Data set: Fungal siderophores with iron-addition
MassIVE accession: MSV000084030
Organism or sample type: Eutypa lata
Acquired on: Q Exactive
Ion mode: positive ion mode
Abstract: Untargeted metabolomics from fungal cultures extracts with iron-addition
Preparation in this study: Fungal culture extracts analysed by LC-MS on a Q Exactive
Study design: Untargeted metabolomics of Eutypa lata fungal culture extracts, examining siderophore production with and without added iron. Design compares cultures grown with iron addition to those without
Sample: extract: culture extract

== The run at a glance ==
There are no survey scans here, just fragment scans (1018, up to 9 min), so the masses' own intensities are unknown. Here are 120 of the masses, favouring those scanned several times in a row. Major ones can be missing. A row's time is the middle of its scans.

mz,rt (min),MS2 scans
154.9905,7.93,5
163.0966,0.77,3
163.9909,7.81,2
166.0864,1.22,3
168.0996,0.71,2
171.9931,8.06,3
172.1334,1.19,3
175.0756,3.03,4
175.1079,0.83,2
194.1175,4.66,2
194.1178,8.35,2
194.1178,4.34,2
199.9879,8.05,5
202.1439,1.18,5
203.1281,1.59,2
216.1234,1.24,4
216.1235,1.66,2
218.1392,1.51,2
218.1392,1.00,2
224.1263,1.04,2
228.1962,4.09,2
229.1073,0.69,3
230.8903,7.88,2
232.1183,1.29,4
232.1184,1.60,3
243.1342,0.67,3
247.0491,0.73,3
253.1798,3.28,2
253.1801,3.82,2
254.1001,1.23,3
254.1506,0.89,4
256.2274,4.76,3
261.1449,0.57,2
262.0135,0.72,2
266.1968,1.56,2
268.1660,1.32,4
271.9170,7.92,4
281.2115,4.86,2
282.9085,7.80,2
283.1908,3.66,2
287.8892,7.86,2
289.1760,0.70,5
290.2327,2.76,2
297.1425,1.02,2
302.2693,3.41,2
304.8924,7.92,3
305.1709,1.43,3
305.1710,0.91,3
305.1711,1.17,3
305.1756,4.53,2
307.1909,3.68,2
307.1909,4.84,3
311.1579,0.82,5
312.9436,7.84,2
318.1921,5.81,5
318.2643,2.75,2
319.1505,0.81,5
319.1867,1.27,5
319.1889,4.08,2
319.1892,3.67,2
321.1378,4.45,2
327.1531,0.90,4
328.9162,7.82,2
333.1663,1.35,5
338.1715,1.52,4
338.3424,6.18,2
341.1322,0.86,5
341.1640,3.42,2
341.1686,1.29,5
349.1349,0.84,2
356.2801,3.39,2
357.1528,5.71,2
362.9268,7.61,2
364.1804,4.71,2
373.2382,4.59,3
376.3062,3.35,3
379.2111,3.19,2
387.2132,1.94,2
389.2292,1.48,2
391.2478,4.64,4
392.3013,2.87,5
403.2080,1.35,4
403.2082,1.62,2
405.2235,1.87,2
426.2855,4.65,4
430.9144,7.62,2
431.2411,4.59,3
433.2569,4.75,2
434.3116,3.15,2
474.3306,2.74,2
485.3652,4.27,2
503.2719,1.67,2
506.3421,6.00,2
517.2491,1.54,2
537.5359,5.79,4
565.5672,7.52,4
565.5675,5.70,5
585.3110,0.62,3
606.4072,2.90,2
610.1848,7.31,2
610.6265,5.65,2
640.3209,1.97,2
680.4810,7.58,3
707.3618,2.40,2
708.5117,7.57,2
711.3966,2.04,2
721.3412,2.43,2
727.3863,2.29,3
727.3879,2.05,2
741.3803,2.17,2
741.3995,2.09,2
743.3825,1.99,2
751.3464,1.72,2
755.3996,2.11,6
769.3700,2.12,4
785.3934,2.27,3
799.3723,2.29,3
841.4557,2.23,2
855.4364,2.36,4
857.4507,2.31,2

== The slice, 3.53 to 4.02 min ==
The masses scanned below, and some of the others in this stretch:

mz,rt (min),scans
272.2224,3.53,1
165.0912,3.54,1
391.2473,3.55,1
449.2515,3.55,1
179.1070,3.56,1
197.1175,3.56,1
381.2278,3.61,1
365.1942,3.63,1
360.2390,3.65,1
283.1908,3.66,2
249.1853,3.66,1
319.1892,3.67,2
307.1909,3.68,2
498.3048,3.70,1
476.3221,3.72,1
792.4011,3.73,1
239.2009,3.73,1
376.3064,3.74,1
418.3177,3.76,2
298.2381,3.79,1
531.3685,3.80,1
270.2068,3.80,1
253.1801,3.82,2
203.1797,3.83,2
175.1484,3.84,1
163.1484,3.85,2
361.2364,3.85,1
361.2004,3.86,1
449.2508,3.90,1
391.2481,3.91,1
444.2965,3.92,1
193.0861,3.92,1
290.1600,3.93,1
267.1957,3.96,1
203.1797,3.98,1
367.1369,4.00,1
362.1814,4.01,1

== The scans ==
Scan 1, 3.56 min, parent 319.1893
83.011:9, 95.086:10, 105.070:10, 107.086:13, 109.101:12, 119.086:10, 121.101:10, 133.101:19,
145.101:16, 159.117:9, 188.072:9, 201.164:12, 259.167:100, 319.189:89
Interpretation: Ion C17H28NaO4+, likely [M+Na]+ of C17H28O4; structure open. Confidence 0.95. Likely class: Prenol lipids.
Fragment ions:
319.189 = C17H28NaO4+ (precursor)
259.167 = C15H24NaO2+ loss of C2H4O2
201.164 = C15H21+
159.117 = C12H15+
145.101 = C11H13+
133.101 = C10H13+ loss of C7H15NaO4
121.101 = C9H13+ loss of C8H15NaO4
119.086 = C9H11+
109.101 = C8H13+
107.086 = C8H11+
105.070 = C8H9+
95.086 = C7H11+
83.011 = C2H4NaO2+

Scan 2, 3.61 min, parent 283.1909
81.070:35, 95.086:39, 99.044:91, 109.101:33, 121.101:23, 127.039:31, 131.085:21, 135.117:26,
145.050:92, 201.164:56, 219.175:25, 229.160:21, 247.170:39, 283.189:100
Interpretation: The ion is C16H27O4+. Confidence 1.00.
Fragment ions:
283.189 = C16H27O4+ (precursor)
247.170 = C16H23O2+ loss of 2 H2O
229.160 = C16H21O+ loss of 3 H2O
219.175 = C15H23O+ loss of CH2O2 + H2O
201.164 = C15H21+
145.050 = C6H9O4+ loss of C10H18
135.117 = C10H15+ loss of C6H12O4
131.085 = C10H11+
127.039 = C6H7O3+ loss of C10H20O
121.101 = C9H13+ loss of C7H14O4
109.101 = C8H13+ loss of C8H14O4
99.044 = C5H7O2+ loss of C11H20O2
95.086 = C7H11+ loss of C9H16O4
81.070 = C6H9+

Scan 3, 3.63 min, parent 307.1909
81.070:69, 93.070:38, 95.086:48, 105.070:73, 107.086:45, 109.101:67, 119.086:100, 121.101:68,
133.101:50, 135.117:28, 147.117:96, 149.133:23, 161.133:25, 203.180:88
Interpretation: The ion is C18H27O4+. Confidence 0.99.
Fragment ions:
203.180 = C15H23+ loss of C3H4O4
161.133 = C12H17+ loss of C6H10O4
149.133 = C11H17+ loss of C7H10O4
147.117 = C11H15+ loss of C7H12O4
135.117 = C10H15+ loss of C8H12O4
133.101 = C10H13+ loss of C8H14O4
121.101 = C9H13+ loss of C9H14O4
119.086 = C9H11+ loss of C9H16O4
109.101 = C8H13+ loss of C10H14O4
107.086 = C8H11+
105.070 = C8H9+
95.086 = C7H11+
93.070 = C7H9+
81.070 = C6H9+

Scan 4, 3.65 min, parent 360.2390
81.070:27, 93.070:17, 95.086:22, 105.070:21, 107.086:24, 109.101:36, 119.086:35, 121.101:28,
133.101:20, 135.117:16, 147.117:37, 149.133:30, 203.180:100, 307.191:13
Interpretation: Ion C18H34NO6+, likely [M+NH4]+ of C18H30O6; structure open. Confidence 0.94. Likely class: Prenol lipids.
Fragment ions:
307.191 = C18H27O4+ loss of 2 H2O + NH3
203.180 = C15H23+
149.133 = C11H17+
147.117 = C11H15+
135.117 = C10H15+
133.101 = C10H13+
121.101 = C9H13+
119.086 = C9H11+
109.101 = C8H13+
107.086 = C8H11+
105.070 = C8H9+
95.086 = C7H11+
93.070 = C7H9+
81.070 = C6H9+

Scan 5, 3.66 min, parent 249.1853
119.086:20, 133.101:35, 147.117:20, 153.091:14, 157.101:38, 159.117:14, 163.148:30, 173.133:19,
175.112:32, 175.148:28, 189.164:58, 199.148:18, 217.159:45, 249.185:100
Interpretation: The ion is C16H25O2+. Confidence 1.00.
Fragment ions:
249.185 = C16H25O2+ (precursor)
217.159 = C15H21O+ loss of CH4O
199.148 = C15H19+
189.164 = C14H21+ loss of C2H4O2
175.148 = C13H19+ loss of C3H6O2
175.112 = C12H15O+ loss of C4H10O
173.133 = C13H17+ loss of C3H8O2
163.148 = C12H19+ loss of C4H6O2
159.117 = C12H15+ loss of C4H10O2
153.091 = C9H13O2+ loss of C7H12
147.117 = C11H15+ loss of C5H10O2
133.101 = C10H13+ loss of C6H12O2
119.086 = C9H11+ loss of C7H14O2

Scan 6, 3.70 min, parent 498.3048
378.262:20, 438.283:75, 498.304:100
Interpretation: Best ion formula, uncertain: C24H45NNaO8+. Confidence 0.81.
Fragment ions:
498.304 = C24H45NNaO8+ (precursor)
438.283 = C22H41NNaO6+ loss of C2H4O2
378.262 = C20H37NNaO4+ loss of C4H8O4

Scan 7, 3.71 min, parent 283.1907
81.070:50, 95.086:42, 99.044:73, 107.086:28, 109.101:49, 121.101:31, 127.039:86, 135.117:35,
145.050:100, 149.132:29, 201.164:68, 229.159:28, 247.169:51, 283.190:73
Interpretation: The ion is C16H27O4+. Confidence 1.00.
Fragment ions:
283.190 = C16H27O4+ (precursor)
247.169 = C16H23O2+ loss of 2 H2O
229.159 = C16H21O+ loss of 3 H2O
201.164 = C15H21+
149.132 = C11H17+ loss of C5H10O4
145.050 = C6H9O4+ loss of C10H18
135.117 = C10H15+ loss of C6H12O4
127.039 = C6H7O3+ loss of C10H20O
121.101 = C9H13+ loss of C7H14O4
109.101 = C8H13+ loss of C8H14O4
107.086 = C8H11+ loss of C8H16O4
99.044 = C5H7O2+ loss of C11H20O2
95.086 = C7H11+ loss of C9H16O4
81.070 = C6H9+

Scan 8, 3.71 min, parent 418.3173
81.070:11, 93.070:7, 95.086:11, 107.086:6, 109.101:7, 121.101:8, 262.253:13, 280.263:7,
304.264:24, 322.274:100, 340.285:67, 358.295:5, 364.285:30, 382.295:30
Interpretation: Level 4: C22H43NO6 | [M+H]+.
Fragment ions:
382.295 = C22H40NO4+ loss of 2 H2O
364.285 = C22H38NO3+ loss of 3 H2O
358.295 = C20H40NO4+ loss of C2H4O2
340.285 = C20H38NO3+ loss of C2H6O3
322.274 = C20H36NO2+
304.264 = C20H34NO+
280.263 = C18H34NO+ loss of C4H10O5
121.101 = C9H13+
109.101 = C8H13+
107.086 = C8H11+
95.086 = C7H11+
93.070 = C7H9+
81.070 = C6H9+

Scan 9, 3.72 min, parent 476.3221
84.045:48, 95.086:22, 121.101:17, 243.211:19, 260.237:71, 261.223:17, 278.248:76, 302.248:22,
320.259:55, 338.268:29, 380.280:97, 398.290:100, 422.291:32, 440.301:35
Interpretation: Best ion formula, uncertain: C24H46NO8+. Confidence 0.61.
Fragment ions:
440.301 = C24H42NO6+ loss of 2 H2O
422.291 = C24H40NO5+ loss of 3 H2O
398.290 = C22H40NO5+ loss of C2H6O3
380.280 = C22H38NO4+
338.268 = C20H36NO3+ loss of C4H10O5
278.248 = C18H32NO+ loss of C6H14O7
260.237 = C18H30N+
243.211 = C18H27+
121.101 = C9H13+
95.086 = C7H11+
84.045 = C4H6NO+

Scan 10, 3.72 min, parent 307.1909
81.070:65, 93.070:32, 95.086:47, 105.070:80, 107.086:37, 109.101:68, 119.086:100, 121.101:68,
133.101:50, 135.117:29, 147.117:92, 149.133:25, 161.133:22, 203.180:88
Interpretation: Elutes with scan 4, and the two masses fit one molecule, C18H30O6, as [M+NH4]+ there and [M+H-2H2O]+ here. So this ion is probably C18H27O4+.
Fragment ions:
203.180 = C15H23+ loss of C3H4O4
161.133 = C12H17+ loss of C6H10O4
149.133 = C11H17+ loss of C7H10O4
147.117 = C11H15+ loss of C7H12O4
135.117 = C10H15+ loss of C8H12O4
133.101 = C10H13+ loss of C8H14O4
121.101 = C9H13+ loss of C9H14O4
119.086 = C9H11+ loss of C9H16O4
109.101 = C8H13+ loss of C10H14O4
107.086 = C8H11+
105.070 = C8H9+
95.086 = C7H11+
93.070 = C7H9+
81.070 = C6H9+

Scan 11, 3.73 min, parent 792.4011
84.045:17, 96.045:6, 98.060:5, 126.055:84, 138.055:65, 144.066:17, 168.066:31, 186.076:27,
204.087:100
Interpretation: Small ions: 168.066 C8H10NO3+, 144.066 C6H10NO3+, 138.055 C7H8NO2+, 126.055 C6H8NO2+, 96.045 C5H6NO+, 84.045 C4H6NO+. Commonly read as 84.045 (glutamate or glutamine fragment), though other structures fit. No formula scored well. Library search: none.

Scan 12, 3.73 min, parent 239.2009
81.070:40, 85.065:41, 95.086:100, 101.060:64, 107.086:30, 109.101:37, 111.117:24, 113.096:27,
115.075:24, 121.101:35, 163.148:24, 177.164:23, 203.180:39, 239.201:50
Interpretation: The ion is C15H27O2+. Confidence 0.99.
Fragment ions:
239.201 = C15H27O2+ (precursor)
203.180 = C15H23+ loss of 2 H2O
177.164 = C13H21+ loss of C2H6O2
163.148 = C12H19+ loss of C3H8O2
121.101 = C9H13+ loss of C6H14O2
115.075 = C6H11O2+ loss of C9H16
113.096 = C7H13O+ loss of C8H14O
111.117 = C8H15+ loss of C7H12O2
109.101 = C8H13+ loss of C7H14O2
107.086 = C8H11+ loss of C7H16O2
101.060 = C5H9O2+ loss of C10H18
95.086 = C7H11+ loss of C8H16O2
85.065 = C5H9O+ loss of C10H18O
81.070 = C6H9+ loss of C9H18O2

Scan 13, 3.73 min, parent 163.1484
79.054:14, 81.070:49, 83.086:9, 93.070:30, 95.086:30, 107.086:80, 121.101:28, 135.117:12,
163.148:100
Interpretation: The ion is C12H19+. Confidence 1.00.
Fragment ions:
163.148 = C12H19+ (precursor)
135.117 = C10H15+ loss of C2H4
121.101 = C9H13+ loss of C3H6
107.086 = C8H11+ loss of C4H8
95.086 = C7H11+ loss of C5H8
93.070 = C7H9+ loss of C5H10
83.086 = C6H11+ loss of C6H8
81.070 = C6H9+ loss of C6H10
79.054 = C6H7+ loss of C6H12

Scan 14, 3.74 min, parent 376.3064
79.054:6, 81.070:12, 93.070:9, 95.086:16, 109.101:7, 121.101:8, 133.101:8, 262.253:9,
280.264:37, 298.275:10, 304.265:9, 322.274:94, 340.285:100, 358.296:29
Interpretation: The ion is C20H42NO5+. Confidence 1.00.
Fragment ions:
358.296 = C20H40NO4+ loss of H2O
340.285 = C20H38NO3+ loss of 2 H2O
322.274 = C20H36NO2+ loss of 3 H2O
304.265 = C20H34NO+
298.275 = C18H36NO2+ loss of C2H6O3
280.264 = C18H34NO+
262.253 = C18H32N+
133.101 = C10H13+
121.101 = C9H13+
109.101 = C8H13+
95.086 = C7H11+
93.070 = C7H9+
81.070 = C6H9+
79.054 = C6H7+

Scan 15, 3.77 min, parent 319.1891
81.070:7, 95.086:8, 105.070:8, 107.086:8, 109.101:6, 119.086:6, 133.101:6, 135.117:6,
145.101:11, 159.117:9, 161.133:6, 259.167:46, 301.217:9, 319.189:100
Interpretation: Ion C17H28NaO4+, likely [M+Na]+ of C17H28O4; structure open. Confidence 0.93.
Fragment ions:
319.189 = C17H28NaO4+ (precursor)
259.167 = C15H24NaO2+ loss of C2H4O2
161.133 = C12H17+ loss of C5H11NaO4
159.117 = C12H15+
145.101 = C11H13+
135.117 = C10H15+ loss of C7H13NaO4
133.101 = C10H13+ loss of C7H15NaO4
119.086 = C9H11+
109.101 = C8H13+
107.086 = C8H11+
105.070 = C8H9+
95.086 = C7H11+
81.070 = C6H9+

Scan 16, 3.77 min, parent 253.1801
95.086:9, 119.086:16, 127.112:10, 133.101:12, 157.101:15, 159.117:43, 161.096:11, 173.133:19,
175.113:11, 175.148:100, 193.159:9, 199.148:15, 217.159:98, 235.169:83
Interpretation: Ion C15H25O3+, likely [M+H]+ of C15H24O3; structure open. Confidence 0.97.
Fragment ions:
235.169 = C15H23O2+ loss of H2O
217.159 = C15H21O+ loss of 2 H2O
199.148 = C15H19+ loss of 3 H2O
193.159 = C13H21O+ loss of C2H4O2
175.148 = C13H19+ loss of C2H6O3
175.113 = C12H15O+
173.133 = C13H17+
159.117 = C12H15+
157.101 = C12H13+
133.101 = C10H13+ loss of C5H12O3
127.112 = C8H15O+ loss of C7H10O2
119.086 = C9H11+ loss of C6H14O3
95.086 = C7H11+ loss of C8H14O3

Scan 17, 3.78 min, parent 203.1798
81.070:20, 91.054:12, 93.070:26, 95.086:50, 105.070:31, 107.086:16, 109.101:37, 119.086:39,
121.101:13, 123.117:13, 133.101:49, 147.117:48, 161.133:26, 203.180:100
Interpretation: The ion is C15H23+. Confidence 1.00.
Fragment ions:
203.180 = C15H23+ (precursor)
161.133 = C12H17+ loss of C3H6
147.117 = C11H15+ loss of C4H8
133.101 = C10H13+ loss of C5H10
123.117 = C9H15+ loss of C6H8
121.101 = C9H13+ loss of C6H10
119.086 = C9H11+ loss of C6H12
109.101 = C8H13+ loss of C7H10
107.086 = C8H11+ loss of C7H12
105.070 = C8H9+ loss of C7H14
95.086 = C7H11+ loss of C8H12
93.070 = C7H9+ loss of C8H14
91.054 = C7H7+ loss of C8H16
81.070 = C6H9+ loss of C9H14

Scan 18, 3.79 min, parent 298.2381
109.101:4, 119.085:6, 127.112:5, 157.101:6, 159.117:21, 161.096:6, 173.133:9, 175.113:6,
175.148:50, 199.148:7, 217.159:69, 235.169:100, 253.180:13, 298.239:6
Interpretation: Ion C17H32NO3+, likely [M+NH4]+ of C17H28O3; structure open. Confidence 0.94.
Fragment ions:
298.239 = C17H32NO3+ (precursor)
253.180 = C15H25O3+ loss of C2H7N
235.169 = C15H23O2+
217.159 = C15H21O+
199.148 = C15H19+
161.096 = C11H13O+
159.117 = C12H15+
157.101 = C12H13+
127.112 = C8H15O+ loss of C9H17NO2
119.085 = C9H11+
109.101 = C8H13+ loss of C9H19NO3

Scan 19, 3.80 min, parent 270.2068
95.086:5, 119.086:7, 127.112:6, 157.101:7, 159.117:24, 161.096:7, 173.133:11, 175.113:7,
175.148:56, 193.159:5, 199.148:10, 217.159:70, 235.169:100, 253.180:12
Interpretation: Comes out with scan 16, and the two masses fit one molecule, C15H24O3, as [M+H]+ there and [M+NH4]+ here. That would make the ion C15H28NO3+.
Fragment ions:
253.180 = C15H25O3+ loss of NH3
235.169 = C15H23O2+ loss of H2O + NH3
217.159 = C15H21O+ loss of 2 H2O + NH3
199.148 = C15H19+
193.159 = C13H21O+ loss of C2H7NO2
175.148 = C13H19+
175.113 = C12H15O+
173.133 = C13H17+
159.117 = C12H15+
157.101 = C12H13+
127.112 = C8H15O+ loss of C7H13NO2
119.086 = C9H11+
95.086 = C7H11+ loss of C8H17NO3

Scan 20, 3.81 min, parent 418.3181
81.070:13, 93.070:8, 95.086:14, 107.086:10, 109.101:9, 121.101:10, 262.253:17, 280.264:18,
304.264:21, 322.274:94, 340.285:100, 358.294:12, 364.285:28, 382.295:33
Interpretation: Formula candidates: C22H44NO6+ 0.81. The first would be C22H43NO6 as [M+H]+. Under C22H44NO6+: fragments: 382.295 C22H40NO4+, 364.285 C22H38NO3+, 358.294 C20H40NO4+, 340.285 C20H38NO3+, 322.274 C20H36NO2+, 304.264 C20H34NO+, 280.264 C18H34NO+, 121.101 C9H13+, 109.101 C8H13+, 107.086 C8H11+, 95.086 C7H11+, 93.070 C7H9+, 81.070 C6H9+. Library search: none.

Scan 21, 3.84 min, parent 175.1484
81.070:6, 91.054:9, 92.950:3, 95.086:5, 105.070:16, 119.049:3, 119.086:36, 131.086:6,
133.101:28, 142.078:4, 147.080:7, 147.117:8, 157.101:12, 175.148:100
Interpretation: The ion is C13H19+. Confidence 0.99.
Fragment ions:
175.148 = C13H19+ (precursor)
147.117 = C11H15+ loss of C2H4
133.101 = C10H13+ loss of C3H6
131.086 = C10H11+ loss of C3H8
119.086 = C9H11+ loss of C4H8
105.070 = C8H9+ loss of C5H10
95.086 = C7H11+ loss of C6H8
91.054 = C7H7+ loss of C6H12
81.070 = C6H9+ loss of C7H10

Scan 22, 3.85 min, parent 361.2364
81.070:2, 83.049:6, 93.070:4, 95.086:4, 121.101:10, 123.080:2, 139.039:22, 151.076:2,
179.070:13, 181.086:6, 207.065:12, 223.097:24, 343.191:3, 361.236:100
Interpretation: Small ions: 151.076 C9H11O2+, 139.039 C7H7O3+, 123.080 C8H11O+, 121.101 C9H13+, 95.086 C7H11+, 93.070 C7H9+, 83.049 C5H7O+, 81.070 C6H9+. Formula candidates: C20H34NaO4+ 0.10. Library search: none.

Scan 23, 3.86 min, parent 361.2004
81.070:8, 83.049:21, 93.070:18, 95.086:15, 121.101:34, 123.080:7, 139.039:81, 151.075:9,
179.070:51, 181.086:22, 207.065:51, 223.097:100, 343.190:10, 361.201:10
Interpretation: The ion is C21H29O5+. Confidence 0.99.
Fragment ions:
361.201 = C21H29O5+ (precursor)
343.190 = C21H27O4+ loss of H2O
223.097 = C12H15O4+ loss of C9H14O
207.065 = C11H11O4+ loss of C10H18O
181.086 = C10H13O3+ loss of C11H16O2
179.070 = C10H11O3+ loss of C11H18O2
151.075 = C9H11O2+
139.039 = C7H7O3+
123.080 = C8H11O+
121.101 = C9H13+
95.086 = C7H11+
93.070 = C7H9+
83.049 = C5H7O+
81.070 = C6H9+

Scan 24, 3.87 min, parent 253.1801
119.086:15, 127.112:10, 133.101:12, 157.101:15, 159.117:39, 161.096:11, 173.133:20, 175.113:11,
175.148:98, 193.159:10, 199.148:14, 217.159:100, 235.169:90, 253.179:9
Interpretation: Ion C15H25O3+, likely [M+H]+ of C15H24O3; structure open. Confidence 0.79.
Fragment ions:
253.179 = C15H25O3+ (precursor)
235.169 = C15H23O2+ loss of H2O
217.159 = C15H21O+ loss of 2 H2O
199.148 = C15H19+ loss of 3 H2O
193.159 = C13H21O+ loss of C2H4O2
175.148 = C13H19+ loss of C2H6O3
175.113 = C12H15O+
173.133 = C13H17+
159.117 = C12H15+
157.101 = C12H13+
133.101 = C10H13+ loss of C5H12O3
127.112 = C8H15O+ loss of C7H10O2
119.086 = C9H11+ loss of C6H14O3

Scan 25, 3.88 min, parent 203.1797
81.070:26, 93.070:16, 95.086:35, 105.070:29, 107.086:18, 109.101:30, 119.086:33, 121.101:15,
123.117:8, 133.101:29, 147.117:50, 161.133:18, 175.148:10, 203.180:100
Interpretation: The ion is C15H23+. Confidence 1.00.
Fragment ions:
203.180 = C15H23+ (precursor)
175.148 = C13H19+ loss of C2H4
161.133 = C12H17+ loss of C3H6
147.117 = C11H15+ loss of C4H8
133.101 = C10H13+ loss of C5H10
123.117 = C9H15+ loss of C6H8
121.101 = C9H13+ loss of C6H10
119.086 = C9H11+ loss of C6H12
109.101 = C8H13+ loss of C7H10
107.086 = C8H11+ loss of C7H12
105.070 = C8H9+ loss of C7H14
95.086 = C7H11+ loss of C8H12
93.070 = C7H9+ loss of C8H14
81.070 = C6H9+ loss of C9H14

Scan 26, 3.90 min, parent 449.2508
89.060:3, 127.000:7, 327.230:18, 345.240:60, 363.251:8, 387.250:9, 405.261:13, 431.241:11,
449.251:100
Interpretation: Ion C23H38NaO7+, likely [M+Na]+ of C23H38O7; structure open. Confidence 0.98. Likely class: Prenol lipids.
Fragment ions:
449.251 = C23H38NaO7+ (precursor)
431.241 = C23H36NaO6+ loss of H2O
405.261 = C22H38NaO5+ loss of CO2
387.250 = C22H36NaO4+ loss of CH2O3
363.251 = C20H36NaO4+ loss of C3H2O3
345.240 = C20H34NaO3+ loss of C3H4O4
327.230 = C20H32NaO2+ loss of C3H6O5
127.000 = C3H4NaO4+
89.060 = C4H9O2+

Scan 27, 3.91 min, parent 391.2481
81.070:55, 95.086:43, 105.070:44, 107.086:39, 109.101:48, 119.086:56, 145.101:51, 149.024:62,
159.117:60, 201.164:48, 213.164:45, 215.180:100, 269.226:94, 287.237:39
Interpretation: The ion is C23H35O5+. Confidence 0.98. Likely class: Prenol lipids.
Fragment ions:
287.237 = C20H31O+ loss of C3H4O4
269.226 = C20H29+ loss of C3H6O5
215.180 = C16H23+ loss of C7H12O5
213.164 = C16H21+ loss of C7H14O5
201.164 = C15H21+ loss of C8H14O5
159.117 = C12H15+
149.024 = C8H5O3+
145.101 = C11H13+
119.086 = C9H11+
109.101 = C8H13+
107.086 = C8H11+
105.070 = C8H9+
95.086 = C7H11+
81.070 = C6H9+

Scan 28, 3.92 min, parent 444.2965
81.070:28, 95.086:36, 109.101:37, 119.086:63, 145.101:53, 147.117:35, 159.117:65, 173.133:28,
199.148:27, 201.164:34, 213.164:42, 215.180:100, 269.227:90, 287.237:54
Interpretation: Elutes with scan 26, and together they fit one molecule, C23H38O7, as [M+Na]+ there and [M+NH4]+ here. So this ion is probably C23H42NO7+.
Fragment ions:
287.237 = C20H31O+
269.227 = C20H29+
215.180 = C16H23+
213.164 = C16H21+
201.164 = C15H21+
199.148 = C15H19+
173.133 = C13H17+
159.117 = C12H15+
147.117 = C11H15+
145.101 = C11H13+
119.086 = C9H11+
109.101 = C8H13+
95.086 = C7H11+
81.070 = C6H9+

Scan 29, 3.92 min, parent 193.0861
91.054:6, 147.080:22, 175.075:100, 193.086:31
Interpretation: Ion C11H13O3+, likely [M+H]+ of C11H12O3; structure open. Confidence 0.99.
Fragment ions:
193.086 = C11H13O3+ (precursor)
175.075 = C11H11O2+ loss of H2O
147.080 = C10H11O+ loss of CH2O2
91.054 = C7H7+ loss of C4H6O3
Chance of each structure for C11H12O3 [M+H]+:
5-Methylmellein, Cc1ccc(O)c2c1CC(C)OC2=O: 13%
8-methoxy-3-methyl-3,4-dihydro-1H-2-benzopyran-1-one, COc1cccc2c1C(=O)OC(C)C2: 13%
8-hydroxy-3,7-dimethyl-3,4-dihydroisochromen-1-one, Cc1ccc2c(c1O)C(=O)OC(C)C2: 5%
8-hydroxy-3,6-dimethyl-3,4-dihydroisochromen-1-one, Cc1cc(O)c2c(c1)CC(C)OC2=O: 5%
not listed: 64%

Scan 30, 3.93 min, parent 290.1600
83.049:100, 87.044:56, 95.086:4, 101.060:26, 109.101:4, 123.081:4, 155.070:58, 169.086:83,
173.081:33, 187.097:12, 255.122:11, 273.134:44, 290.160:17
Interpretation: The ion is C13H24NO6+. Confidence 1.00.
Fragment ions:
290.160 = C13H24NO6+ (precursor)
273.134 = C13H21O6+ loss of NH3
255.122 = C13H19O5+ loss of H2O + NH3
187.097 = C9H15O4+ loss of C4H9NO2
173.081 = C8H13O4+ loss of C5H11NO2
169.086 = C9H13O3+ loss of C4H11NO3
155.070 = C8H11O3+ loss of C5H13NO3
123.081 = C8H11O+ loss of C5H13NO5
109.101 = C8H13+ loss of C5H11NO6
101.060 = C5H9O2+ loss of C8H15NO4
95.086 = C7H11+ loss of C6H13NO6
87.044 = C4H7O2+
83.049 = C5H7O+

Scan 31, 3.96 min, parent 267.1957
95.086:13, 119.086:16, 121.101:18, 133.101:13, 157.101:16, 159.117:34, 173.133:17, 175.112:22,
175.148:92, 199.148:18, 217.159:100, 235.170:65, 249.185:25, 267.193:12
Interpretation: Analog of 7-methylidene-10-oxo-4-propan-2-ylundec-5-enoic acid (C=C(C=CC(CCC(=O)O)C(C)C)CCC(C)=O); mass difference +14.0157, +CH2. Likely C16H26O3, observed as [M+H]+. The formula is firmer than the structure.
Fragment ions:
267.193 = C16H27O3+ (precursor)
249.185 = C16H25O2+ loss of H2O
235.170 = C15H23O2+ loss of CH4O
217.159 = C15H21O+
199.148 = C15H19+
175.148 = C13H19+ loss of C3H8O3
173.133 = C13H17+
133.101 = C10H13+ loss of C6H14O3
121.101 = C9H13+ loss of C7H14O3
119.086 = C9H11+ loss of C7H16O3
95.086 = C7H11+ loss of C9H16O3

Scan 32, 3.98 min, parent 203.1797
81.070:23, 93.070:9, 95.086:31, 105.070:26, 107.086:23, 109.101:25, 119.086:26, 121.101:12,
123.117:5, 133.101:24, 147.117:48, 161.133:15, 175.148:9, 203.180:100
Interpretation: The ion is C15H23+. Confidence 1.00.
Fragment ions:
203.180 = C15H23+ (precursor)
175.148 = C13H19+ loss of C2H4
161.133 = C12H17+ loss of C3H6
147.117 = C11H15+ loss of C4H8
133.101 = C10H13+ loss of C5H10
123.117 = C9H15+ loss of C6H8
121.101 = C9H13+ loss of C6H10
119.086 = C9H11+ loss of C6H12
109.101 = C8H13+ loss of C7H10
107.086 = C8H11+ loss of C7H12
105.070 = C8H9+ loss of C7H14
95.086 = C7H11+ loss of C8H12
93.070 = C7H9+ loss of C8H14
81.070 = C6H9+ loss of C9H14

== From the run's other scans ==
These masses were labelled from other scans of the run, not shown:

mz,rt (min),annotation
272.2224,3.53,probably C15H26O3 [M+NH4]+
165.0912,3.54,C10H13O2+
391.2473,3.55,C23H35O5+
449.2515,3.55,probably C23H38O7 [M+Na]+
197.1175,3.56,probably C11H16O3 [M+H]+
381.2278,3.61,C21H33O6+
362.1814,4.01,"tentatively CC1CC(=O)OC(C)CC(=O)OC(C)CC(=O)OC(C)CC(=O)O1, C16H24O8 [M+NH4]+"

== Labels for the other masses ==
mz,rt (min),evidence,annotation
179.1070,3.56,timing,probably [M+H-H2O]+ of the molecule that gives 197.1175 (C11H16O3)
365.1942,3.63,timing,probably [M+Na]+ of the molecule that gives 360.2390 (C18H30O6)
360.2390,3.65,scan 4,probably C18H30O6 [M+NH4]+
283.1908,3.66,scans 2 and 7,C16H27O4+
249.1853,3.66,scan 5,C16H25O2+
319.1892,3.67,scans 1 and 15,probably C17H28O4 [M+Na]+
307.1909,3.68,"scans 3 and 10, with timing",probably [M+H-2H2O]+ of the molecule that gives 360.2390 (C18H30O6)
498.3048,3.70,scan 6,tentatively C24H45NNaO8+
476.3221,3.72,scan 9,tentatively C24H46NO8+
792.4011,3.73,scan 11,unassigned
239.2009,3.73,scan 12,C15H27O2+
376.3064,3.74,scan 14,C20H42NO5+
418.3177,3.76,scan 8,probably C22H43NO6 [M+H]+
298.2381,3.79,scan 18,probably C17H28O3 [M+NH4]+
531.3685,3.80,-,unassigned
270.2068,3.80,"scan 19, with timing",probably [M+NH4]+ of the molecule that gives 253.1801 (C15H24O3)
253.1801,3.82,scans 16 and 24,probably C15H24O3 [M+H]+
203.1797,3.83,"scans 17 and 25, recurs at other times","C15H23+ (perhaps background, or a peak's tail)"
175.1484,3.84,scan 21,C13H19+
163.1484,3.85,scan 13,C12H19+
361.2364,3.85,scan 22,unassigned
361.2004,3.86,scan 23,C21H29O5+
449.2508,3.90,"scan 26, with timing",probably [M+Na]+ of the molecule that gives 444.2965 (C23H38O7)
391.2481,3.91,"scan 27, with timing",probably [M+H-2H2O]+ of the molecule that gives 444.2965 (C23H38O7)
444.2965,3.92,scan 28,probably C23H38O7 [M+NH4]+
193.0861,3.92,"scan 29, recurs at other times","probably C11H12O3 [M+H]+ (perhaps background, or a peak's tail)"
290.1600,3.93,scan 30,C13H24NO6+
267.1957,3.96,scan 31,probably C16H26O3 [M+H]+
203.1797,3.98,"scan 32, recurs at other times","C15H23+ (perhaps background, or a peak's tail)"
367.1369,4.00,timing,probably [M+Na]+ of the molecule that gives 362.1814 (tentatively CC1CC(=O)OC(C)CC(=O)OC(C)CC(=O)OC(C)CC(=O)O1)

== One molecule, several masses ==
- At 3.56 min, 2 masses probably come from one molecule, C11H16O3: 197.1175 [M+H]+ and 179.1070 [M+H-H2O]+.
- At 3.65 min, 3 masses probably come from one molecule, C18H30O6: 360.2390 [M+NH4]+, 365.1942 [M+Na]+ and 307.1909 [M+H-2H2O]+.
- At 3.82 min, 2 masses probably come from one molecule, C15H24O3: 253.1801 [M+H]+ and 270.2068 [M+NH4]+.
- At 3.92 min, 3 masses probably come from one molecule, C23H38O7: 444.2965 [M+NH4]+, 449.2508 [M+Na]+ and 391.2481 [M+H-2H2O]+.
- At 4.01 min, 2 masses probably come from one molecule, tentatively CC1CC(=O)OC(C)CC(=O)OC(C)CC(=O)OC(C)CC(=O)O1 (C16H24O8): 362.1814 [M+NH4]+ and 367.1369 [M+Na]+.